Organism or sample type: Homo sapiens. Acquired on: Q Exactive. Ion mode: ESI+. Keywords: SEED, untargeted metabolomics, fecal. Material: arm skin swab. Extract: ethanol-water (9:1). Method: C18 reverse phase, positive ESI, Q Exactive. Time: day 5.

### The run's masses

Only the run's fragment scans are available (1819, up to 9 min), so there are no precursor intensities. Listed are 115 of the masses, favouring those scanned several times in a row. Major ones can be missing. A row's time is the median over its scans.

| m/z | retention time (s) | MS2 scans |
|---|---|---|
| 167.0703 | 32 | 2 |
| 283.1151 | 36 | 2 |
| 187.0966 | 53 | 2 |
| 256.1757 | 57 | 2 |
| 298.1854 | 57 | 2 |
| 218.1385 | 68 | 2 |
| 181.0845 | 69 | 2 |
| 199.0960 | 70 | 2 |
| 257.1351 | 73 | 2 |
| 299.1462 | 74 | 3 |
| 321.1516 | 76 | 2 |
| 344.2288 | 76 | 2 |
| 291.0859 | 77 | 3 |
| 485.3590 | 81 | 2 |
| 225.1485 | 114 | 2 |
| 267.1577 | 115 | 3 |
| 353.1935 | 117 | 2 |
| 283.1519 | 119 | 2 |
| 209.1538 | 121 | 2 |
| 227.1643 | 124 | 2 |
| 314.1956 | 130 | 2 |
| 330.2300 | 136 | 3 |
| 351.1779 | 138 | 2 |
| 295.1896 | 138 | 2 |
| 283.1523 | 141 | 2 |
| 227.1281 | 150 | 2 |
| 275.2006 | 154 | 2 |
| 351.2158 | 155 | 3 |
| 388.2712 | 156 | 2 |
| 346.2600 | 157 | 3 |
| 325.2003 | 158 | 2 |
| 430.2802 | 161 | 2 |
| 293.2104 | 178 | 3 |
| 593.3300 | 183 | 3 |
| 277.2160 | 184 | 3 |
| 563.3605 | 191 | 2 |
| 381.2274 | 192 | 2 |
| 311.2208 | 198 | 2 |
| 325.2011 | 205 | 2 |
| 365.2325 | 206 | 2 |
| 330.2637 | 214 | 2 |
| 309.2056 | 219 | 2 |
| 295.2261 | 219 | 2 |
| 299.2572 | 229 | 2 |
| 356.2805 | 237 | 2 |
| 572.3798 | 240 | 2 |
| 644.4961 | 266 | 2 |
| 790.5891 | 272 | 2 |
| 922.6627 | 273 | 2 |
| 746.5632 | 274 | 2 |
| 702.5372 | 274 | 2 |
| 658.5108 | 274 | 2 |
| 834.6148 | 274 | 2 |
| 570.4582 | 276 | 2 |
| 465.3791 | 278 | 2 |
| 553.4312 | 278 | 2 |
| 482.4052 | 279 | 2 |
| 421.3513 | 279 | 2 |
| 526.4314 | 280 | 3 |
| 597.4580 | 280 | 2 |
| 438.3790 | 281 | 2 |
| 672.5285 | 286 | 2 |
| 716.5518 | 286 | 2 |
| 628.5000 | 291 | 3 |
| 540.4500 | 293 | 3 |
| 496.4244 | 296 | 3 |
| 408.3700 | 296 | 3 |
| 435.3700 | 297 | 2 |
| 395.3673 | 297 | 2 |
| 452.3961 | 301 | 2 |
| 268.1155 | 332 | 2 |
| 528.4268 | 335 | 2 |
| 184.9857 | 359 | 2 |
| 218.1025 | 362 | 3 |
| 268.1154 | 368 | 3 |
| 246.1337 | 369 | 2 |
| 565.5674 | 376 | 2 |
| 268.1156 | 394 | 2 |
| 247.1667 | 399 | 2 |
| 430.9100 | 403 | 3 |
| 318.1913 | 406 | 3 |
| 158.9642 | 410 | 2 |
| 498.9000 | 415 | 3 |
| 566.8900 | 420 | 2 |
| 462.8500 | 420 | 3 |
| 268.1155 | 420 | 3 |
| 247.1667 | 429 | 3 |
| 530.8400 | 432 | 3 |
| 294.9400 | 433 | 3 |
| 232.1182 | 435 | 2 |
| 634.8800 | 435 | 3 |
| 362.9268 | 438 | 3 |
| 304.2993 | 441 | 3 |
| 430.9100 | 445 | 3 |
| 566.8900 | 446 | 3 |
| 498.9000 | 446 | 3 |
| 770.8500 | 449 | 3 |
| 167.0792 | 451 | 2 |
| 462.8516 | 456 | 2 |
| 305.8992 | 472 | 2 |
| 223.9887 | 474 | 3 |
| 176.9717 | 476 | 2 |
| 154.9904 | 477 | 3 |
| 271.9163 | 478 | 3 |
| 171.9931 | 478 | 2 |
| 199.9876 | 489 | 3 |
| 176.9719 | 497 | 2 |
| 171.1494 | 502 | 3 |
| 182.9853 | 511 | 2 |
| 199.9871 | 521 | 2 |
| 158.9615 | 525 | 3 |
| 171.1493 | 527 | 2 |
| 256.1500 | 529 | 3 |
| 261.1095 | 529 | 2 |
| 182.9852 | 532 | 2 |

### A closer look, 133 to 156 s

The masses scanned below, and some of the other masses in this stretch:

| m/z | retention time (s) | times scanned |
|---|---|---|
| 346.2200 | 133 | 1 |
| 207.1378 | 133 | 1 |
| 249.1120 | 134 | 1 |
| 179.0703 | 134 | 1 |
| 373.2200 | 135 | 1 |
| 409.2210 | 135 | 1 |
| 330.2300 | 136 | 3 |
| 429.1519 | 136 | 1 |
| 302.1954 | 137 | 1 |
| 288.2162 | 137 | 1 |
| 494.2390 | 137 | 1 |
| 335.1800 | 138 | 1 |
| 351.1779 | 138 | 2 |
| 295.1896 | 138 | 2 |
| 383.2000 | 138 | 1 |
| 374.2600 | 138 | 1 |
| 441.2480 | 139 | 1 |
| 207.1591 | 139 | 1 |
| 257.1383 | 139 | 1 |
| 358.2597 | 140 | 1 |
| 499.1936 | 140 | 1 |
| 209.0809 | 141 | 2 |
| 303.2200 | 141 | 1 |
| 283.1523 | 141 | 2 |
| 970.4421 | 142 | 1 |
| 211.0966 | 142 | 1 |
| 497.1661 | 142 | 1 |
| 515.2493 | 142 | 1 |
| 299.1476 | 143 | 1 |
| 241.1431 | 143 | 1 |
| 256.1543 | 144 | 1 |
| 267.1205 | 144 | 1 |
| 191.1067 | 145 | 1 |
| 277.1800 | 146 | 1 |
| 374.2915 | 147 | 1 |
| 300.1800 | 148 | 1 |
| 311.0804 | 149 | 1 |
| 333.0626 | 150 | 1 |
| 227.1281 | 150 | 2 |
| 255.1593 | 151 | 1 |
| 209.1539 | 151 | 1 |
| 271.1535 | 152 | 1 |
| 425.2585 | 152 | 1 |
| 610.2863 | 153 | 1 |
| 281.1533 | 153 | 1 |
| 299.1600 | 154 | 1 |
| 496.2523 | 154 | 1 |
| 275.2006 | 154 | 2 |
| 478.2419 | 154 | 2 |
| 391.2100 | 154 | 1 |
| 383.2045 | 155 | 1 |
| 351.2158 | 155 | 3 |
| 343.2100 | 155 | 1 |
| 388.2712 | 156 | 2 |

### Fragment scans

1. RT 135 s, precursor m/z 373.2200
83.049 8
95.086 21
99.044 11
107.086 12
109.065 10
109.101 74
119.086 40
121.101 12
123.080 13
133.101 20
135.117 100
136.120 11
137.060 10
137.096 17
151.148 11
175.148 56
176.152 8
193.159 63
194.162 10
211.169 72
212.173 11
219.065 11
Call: Assigned ions: 211.169 C13H23O2+, 135.117 C10H15+, 109.101 C8H13+. C19H33O7+; most likely C19H32O7 as [M+H]+. No structure assigned. Likely class: Fatty Acyls.
Chance of each structure for C19H32O7 [M+H]+:
- CC1=CC(=O)CC(C)(C)C1CCC(C)OC1OC(CO)C(O)C(O)C1O, p=12%
- other, p=88%

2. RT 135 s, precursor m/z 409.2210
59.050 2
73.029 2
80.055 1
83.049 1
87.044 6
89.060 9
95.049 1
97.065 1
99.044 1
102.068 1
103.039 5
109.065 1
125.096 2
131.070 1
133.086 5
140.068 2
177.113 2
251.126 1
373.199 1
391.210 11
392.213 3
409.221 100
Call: Losses from the precursor: H2O to 391.210, 2 H2O to 373.199. Assigned product ions: 391.210 C20H32NaO6+, 133.086 C6H13O3+, 103.039 C4H7O3+, 89.060 C4H9O2+, 87.044 C4H7O2+, 59.050 C3H7O+. C20H34NaO7+; most likely C20H34O7 as [M+Na]+. No structure assigned.

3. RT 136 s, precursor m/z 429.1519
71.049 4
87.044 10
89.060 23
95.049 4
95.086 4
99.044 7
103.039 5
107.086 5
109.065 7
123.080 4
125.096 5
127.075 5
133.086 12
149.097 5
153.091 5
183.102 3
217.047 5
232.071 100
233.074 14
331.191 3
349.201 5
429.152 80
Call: Fragment formulas: 149.097 C10H13O+, 133.086 C6H13O3+, 109.065 C7H9O+, 99.044 C5H7O2+, 89.060 C4H9O2+, 87.044 C4H7O2+. C21H26NaO8+; most likely C21H26O8 as [M+Na]+. No structure assigned.
Chance of each structure for C21H26O8 [M+Na]+:
- COc1cc(C(O)C(CO)Oc2c(OC)cc(C=CCO)cc2OC)ccc1O, p=47%
- other, p=53%

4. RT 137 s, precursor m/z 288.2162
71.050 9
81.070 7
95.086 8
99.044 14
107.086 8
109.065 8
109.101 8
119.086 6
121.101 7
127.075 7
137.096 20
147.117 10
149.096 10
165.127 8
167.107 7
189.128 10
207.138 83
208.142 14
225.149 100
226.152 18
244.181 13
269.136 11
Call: Assigned ions: 225.149 C13H21O3+, 207.138 C13H19O2+, 137.096 C9H13O+, 99.044 C5H7O2+. C15H30NO4+; most likely C15H26O4 as [M+NH4]+. No structure assigned.

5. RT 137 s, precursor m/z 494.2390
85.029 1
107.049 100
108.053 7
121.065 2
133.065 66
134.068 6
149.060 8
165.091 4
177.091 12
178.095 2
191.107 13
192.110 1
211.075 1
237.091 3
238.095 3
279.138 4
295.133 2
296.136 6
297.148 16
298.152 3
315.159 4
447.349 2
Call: Diagnostic: 107.049 hydroxybenzyl. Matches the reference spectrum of 1,7-bis(4-hydroxyphenyl)-5-[(2R,3R,4S,5S,6R)-3,4,5-trihydroxy-6-(hydroxymethyl)oxan-2-yl]oxyheptan-3-one. Formula C25H32O9, ion [M+NH4]+, structure O=C(CCc1ccc(O)cc1)CC(CCc1ccc(O)cc1)OC1OC(CO)C(O)C(O)C1O. A positional isomer or stereoisomer could give the same spectrum. (Phenylpropanoids and polyketides / Diarylheptanoids)

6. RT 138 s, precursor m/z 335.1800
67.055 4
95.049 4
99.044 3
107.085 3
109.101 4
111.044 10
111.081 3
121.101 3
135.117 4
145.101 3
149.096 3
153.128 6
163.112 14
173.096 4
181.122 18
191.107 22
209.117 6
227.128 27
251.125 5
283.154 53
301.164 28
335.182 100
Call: By mass alone: 145.101 C11H13+, 135.117 C10H15+, 111.081 C7H11O+, 109.101 C8H13+, 67.055 C5H7+.

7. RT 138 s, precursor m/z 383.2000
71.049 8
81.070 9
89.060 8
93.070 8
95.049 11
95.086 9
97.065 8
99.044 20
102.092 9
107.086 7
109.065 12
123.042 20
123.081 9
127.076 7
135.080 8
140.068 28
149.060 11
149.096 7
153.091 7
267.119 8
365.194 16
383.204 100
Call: By mass alone: 123.081 C8H11O+, 95.086 C7H11+, 89.060 C4H9O2+, 81.070 C6H9+, 71.049 C4H7O+.

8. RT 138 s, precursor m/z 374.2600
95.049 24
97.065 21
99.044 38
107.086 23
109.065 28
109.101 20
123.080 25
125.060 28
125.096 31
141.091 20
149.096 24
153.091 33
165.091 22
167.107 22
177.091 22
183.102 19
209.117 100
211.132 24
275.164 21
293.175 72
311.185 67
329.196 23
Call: By mass alone: 109.101 C8H13+, 107.086 C8H11+.

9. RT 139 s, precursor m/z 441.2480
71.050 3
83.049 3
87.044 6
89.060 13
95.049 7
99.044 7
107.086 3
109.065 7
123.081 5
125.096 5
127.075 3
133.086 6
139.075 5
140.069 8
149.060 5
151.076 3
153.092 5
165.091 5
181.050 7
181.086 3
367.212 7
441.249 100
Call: By mass alone: 133.086 C6H13O3+, 109.065 C7H9O+, 99.044 C5H7O2+, 95.049 C6H7O+, 89.060 C4H9O2+.

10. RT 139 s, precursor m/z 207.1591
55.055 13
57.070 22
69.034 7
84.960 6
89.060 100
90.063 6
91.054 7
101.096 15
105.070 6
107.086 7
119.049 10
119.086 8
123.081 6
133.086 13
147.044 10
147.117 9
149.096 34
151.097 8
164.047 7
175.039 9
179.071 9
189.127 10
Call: Peaks explained: 89.060 C4H9O2+, 57.070 C4H9+. Likely Triethylene glycol monobutyl ether, CCCCOCCOCCOCCO (C10H22O4, [M+H]+). Likely class: Organooxygen compounds.
Chance of each structure for C10H22O4 [M+H]+:
- Triethylene glycol monobutyl ether, CCCCOCCOCCOCCO, p=80%
- other, p=20%

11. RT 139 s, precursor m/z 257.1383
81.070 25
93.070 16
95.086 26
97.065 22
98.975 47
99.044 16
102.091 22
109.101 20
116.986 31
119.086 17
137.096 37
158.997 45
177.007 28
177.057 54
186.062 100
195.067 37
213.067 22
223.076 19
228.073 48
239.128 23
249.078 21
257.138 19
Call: Losses from the precursor: H2O to 239.128, C6H10O5 to 95.086. Assigned product ions: 239.128 C13H19O4+, 137.096 C9H13O+, 95.086 C7H11+, 81.070 C6H9+. Best ion formula, uncertain: C13H21O5+. Much of the strong signal is not assigned to this ion.

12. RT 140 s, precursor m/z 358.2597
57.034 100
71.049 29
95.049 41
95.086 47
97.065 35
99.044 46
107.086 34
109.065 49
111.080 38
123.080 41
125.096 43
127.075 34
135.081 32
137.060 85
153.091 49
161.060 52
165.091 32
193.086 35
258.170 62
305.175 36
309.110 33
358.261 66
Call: Best ion formula, uncertain: C19H36NO5+. This scan alone may not settle the call.

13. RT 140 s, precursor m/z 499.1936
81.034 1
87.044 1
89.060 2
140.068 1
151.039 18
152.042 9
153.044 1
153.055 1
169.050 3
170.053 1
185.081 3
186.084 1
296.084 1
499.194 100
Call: Appears at about the same time as scan 5, and the two masses fit one molecule, C25H32O9, as [M+NH4]+ there and [M+Na]+ here. That would make the ion C25H32NaO9+.

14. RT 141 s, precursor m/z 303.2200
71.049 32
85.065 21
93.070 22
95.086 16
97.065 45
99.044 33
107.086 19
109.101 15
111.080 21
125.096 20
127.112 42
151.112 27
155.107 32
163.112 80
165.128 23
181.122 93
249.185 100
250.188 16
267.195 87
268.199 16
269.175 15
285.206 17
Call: By mass alone: 109.101 C8H13+, 95.086 C7H11+, 93.070 C7H9+, 85.065 C5H9O+, 71.049 C4H7O+.

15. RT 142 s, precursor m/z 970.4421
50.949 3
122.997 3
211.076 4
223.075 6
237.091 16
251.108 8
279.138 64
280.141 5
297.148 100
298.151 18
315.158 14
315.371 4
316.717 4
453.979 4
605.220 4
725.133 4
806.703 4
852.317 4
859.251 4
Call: C50H68NO18+; most likely C25H32O9 as [2M+NH4]+. No structure assigned. Another ion of the same compound would help confirm this.

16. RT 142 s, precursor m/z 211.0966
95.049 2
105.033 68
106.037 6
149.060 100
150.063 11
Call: Assigned ions: 149.060 C9H9O2+, 105.033 C7H5O+. [M+H]+ of C11H14O4; a weak lead is 2-(2-Hydroxyethoxy)ethyl benzoate, O=C(OCCOCCO)c1ccccc1 or something close to it. Likely class: Benzene and substituted derivatives.
Chance of each structure for C11H14O4 [M+H]+:
- 2-(2-Hydroxyethoxy)ethyl benzoate, O=C(OCCOCCO)c1ccccc1, p=44%
- other, p=56%

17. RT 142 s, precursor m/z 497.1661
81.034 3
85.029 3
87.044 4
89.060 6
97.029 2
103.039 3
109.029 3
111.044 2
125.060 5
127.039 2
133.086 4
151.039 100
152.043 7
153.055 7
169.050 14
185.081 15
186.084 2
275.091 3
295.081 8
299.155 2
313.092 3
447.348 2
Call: Fragment formulas: 295.081 C14H15O7+, 185.081 C9H13O4+, 169.050 C8H9O4+, 153.055 C8H9O3+, 151.039 C8H7O3+, 89.060 C4H9O2+. [M+H]+ of C23H28O12; a weak lead is COc1cc(C(=O)OCC2OC(Oc3cc(OC)c(OC)c(OC)c3)C(O)C(O)C2O)ccc1O or something close to it. Likely class: Tannins.

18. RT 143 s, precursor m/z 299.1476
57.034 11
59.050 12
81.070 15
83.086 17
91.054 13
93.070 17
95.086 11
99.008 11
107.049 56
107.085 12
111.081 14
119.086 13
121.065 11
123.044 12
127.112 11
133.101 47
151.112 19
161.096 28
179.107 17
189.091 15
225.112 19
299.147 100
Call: Losses from the precursor: C6H12O6 to 119.086. By mass alone: 133.101 C10H13+, 119.086 C9H11+, 93.070 C7H9+, 83.086 C6H11+, 81.070 C6H9+.

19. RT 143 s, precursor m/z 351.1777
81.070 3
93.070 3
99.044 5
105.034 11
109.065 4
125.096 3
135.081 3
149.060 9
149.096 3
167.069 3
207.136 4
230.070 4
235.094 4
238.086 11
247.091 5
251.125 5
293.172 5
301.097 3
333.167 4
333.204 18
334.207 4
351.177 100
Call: Losses from the precursor: H2O to 333.167. Peaks explained: 149.060 C9H9O2+, 105.034 C7H5O+. C17H28NaO6+; most likely C17H28O6 as [M+Na]+. No structure assigned.

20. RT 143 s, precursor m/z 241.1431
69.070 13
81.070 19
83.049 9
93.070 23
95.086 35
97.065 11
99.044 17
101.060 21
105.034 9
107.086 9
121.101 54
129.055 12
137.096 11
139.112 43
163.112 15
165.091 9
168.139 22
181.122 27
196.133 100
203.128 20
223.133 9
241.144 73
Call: Losses from the precursor: C2H4O2 to 181.122, C6H10O4 to 95.086. Assigned ions: 181.122 C11H17O2+, 139.112 C9H15O+, 95.086 C7H11+. Best ion formula, uncertain: C13H21O4+.
Chance of each structure for C13H20O4 [M+H]+:
- bis(prop-2-enyl) heptanedioate, C=CCOC(=O)CCCCCC(=O)OCC=C, p=4%
- C#CCOC(=O)CCCCCCCCC(=O)O (in silico), p=3%
- 9-acetyloxynona-2,7-dienyl acetate, CC(=O)OCC=CCCCC=CCOC(C)=O, p=3%
- other, p=90%

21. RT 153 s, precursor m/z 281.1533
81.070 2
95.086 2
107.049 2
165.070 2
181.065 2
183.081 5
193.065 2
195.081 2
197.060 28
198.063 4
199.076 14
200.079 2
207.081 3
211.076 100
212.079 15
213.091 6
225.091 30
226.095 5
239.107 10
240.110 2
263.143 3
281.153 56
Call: Losses from the precursor: C3H6 to 239.107, C4H8 to 225.091. Fragment formulas: 225.091 C15H13O2+, 211.076 C14H11O2+. C19H21O2+; most likely C19H20O2 as [M+H]+. No structure assigned.
Chance of each structure for C19H20O2 [M+H]+:
- Oc1ccc2cc1-c1cc(ccc1O)CCCC=CCC2 (in silico), p=7%
- Oc1ccc2cc1Oc1ccc(cc1)CCCC=CCC2, p=4%
- other, p=89%

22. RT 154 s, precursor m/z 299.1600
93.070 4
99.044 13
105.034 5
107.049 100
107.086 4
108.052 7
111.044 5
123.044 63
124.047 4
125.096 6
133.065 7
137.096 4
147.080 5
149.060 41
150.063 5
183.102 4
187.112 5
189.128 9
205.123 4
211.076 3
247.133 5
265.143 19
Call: By mass alone: 111.044 C6H7O2+. Tentative formulas, best first: C14H23N2O5+ 0.32.

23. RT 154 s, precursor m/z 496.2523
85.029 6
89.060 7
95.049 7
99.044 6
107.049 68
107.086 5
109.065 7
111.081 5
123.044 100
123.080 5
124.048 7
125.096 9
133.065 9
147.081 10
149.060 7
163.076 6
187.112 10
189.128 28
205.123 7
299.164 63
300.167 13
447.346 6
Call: Peaks explained: 299.164 C19H23O3+, 189.128 C13H17O+, 187.112 C13H15O+, 147.081 C10H11O+, 123.044 C7H7O2+, 107.049 C7H7O+. C25H38NO9+; most likely C25H34O9 as [M+NH4]+. No structure assigned.

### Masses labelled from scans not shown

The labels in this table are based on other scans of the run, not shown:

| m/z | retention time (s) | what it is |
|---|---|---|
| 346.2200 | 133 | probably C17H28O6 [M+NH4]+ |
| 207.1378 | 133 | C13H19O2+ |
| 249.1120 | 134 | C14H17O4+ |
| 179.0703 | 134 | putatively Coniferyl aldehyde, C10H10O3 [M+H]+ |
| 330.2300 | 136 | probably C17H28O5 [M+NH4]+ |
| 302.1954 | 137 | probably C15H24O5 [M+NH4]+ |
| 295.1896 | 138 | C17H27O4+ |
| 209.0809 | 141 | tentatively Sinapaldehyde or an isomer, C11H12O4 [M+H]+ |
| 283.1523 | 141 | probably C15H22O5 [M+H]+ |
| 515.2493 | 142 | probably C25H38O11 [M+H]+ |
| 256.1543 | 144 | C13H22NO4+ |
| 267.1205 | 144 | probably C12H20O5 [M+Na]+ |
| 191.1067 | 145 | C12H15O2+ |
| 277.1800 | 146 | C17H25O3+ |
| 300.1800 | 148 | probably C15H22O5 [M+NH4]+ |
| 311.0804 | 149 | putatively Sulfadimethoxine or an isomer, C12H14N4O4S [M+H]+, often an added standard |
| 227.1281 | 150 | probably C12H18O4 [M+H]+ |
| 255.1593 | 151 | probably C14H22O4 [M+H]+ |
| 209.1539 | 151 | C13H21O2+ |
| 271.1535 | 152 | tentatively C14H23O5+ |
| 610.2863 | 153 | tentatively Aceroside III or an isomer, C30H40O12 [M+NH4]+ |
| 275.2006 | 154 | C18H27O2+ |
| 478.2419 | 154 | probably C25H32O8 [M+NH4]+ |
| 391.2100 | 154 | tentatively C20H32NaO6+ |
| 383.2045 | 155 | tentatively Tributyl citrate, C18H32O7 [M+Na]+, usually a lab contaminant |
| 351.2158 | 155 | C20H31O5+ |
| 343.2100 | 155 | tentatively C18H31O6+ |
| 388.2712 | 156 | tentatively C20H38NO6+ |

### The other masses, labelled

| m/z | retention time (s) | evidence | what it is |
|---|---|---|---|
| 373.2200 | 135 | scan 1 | probably C19H32O7 [M+H]+ |
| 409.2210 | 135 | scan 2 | probably C20H34O7 [M+Na]+ |
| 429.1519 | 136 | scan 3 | probably C21H26O8 [M+Na]+ |
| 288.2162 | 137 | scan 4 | probably C15H26O4 [M+NH4]+ |
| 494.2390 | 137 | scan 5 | putatively 1,7-bis(4-hydroxyphenyl)-5-[(2R,3R,4S,5S,6R)-3,4,5-trihydroxy-6-(hydroxymethyl)oxan-2-yl]oxyheptan-3-one or an isomer, C25H32O9 [M+NH4]+ |
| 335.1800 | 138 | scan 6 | not assigned |
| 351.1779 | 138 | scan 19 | probably C17H28O6 [M+Na]+ |
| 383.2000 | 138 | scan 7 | not assigned |
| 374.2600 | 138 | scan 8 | not assigned |
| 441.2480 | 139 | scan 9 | not assigned |
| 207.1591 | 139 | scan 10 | likely Triethylene glycol monobutyl ether, C10H22O4 [M+H]+, usually a lab contaminant |
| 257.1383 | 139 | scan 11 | tentatively C13H21O5+ (the spectrum may be mixed) |
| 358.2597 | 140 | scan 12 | tentatively C19H36NO5+ |
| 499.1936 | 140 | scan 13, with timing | probably [M+Na]+ of the molecule that gives 494.2390 (C25H32O9) |
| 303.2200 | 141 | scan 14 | not assigned |
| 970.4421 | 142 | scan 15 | probably C25H32O9 [2M+NH4]+ |
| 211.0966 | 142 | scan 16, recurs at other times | tentatively 2-(2-Hydroxyethoxy)ethyl benzoate or an isomer, C11H14O4 [M+H]+, usually a lab contaminant (perhaps background, or a peak's tail) |
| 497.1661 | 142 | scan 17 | tentatively COc1cc(C(=O)OCC2OC(Oc3cc(OC)c(OC)c(OC)c3)C(O)C(O)C2O)ccc1O or an isomer, C23H28O12 [M+H]+ |
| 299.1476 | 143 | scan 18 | not assigned |
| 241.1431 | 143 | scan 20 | tentatively C13H21O4+ |
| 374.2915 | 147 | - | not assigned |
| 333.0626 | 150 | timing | probably [M+Na]+ of the molecule that gives 311.0804 (putatively Sulfadimethoxine or an isomer), often an added standard |
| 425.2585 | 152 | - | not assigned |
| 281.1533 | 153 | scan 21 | probably C19H20O2 [M+H]+ |
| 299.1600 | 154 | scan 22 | not assigned |
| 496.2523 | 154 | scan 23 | probably C25H34O9 [M+NH4]+ |

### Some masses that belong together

- At 137 s, 2 masses probably come from one molecule, putatively 1,7-bis(4-hydroxyphenyl)-5-[(2R,3R,4S,5S,6R)-3,4,5-trihydroxy-6-(hydroxymethyl)oxan-2-yl]oxyheptan-3-one or an isomer (C25H32O9): 494.2390 [M+NH4]+ and 499.1936 [M+Na]+.
- At 149 s, 2 masses probably come from one molecule, putatively Sulfadimethoxine or an isomer (C12H14N4O4S), often an added standard: 311.0804 [M+H]+ and 333.0626 [M+Na]+.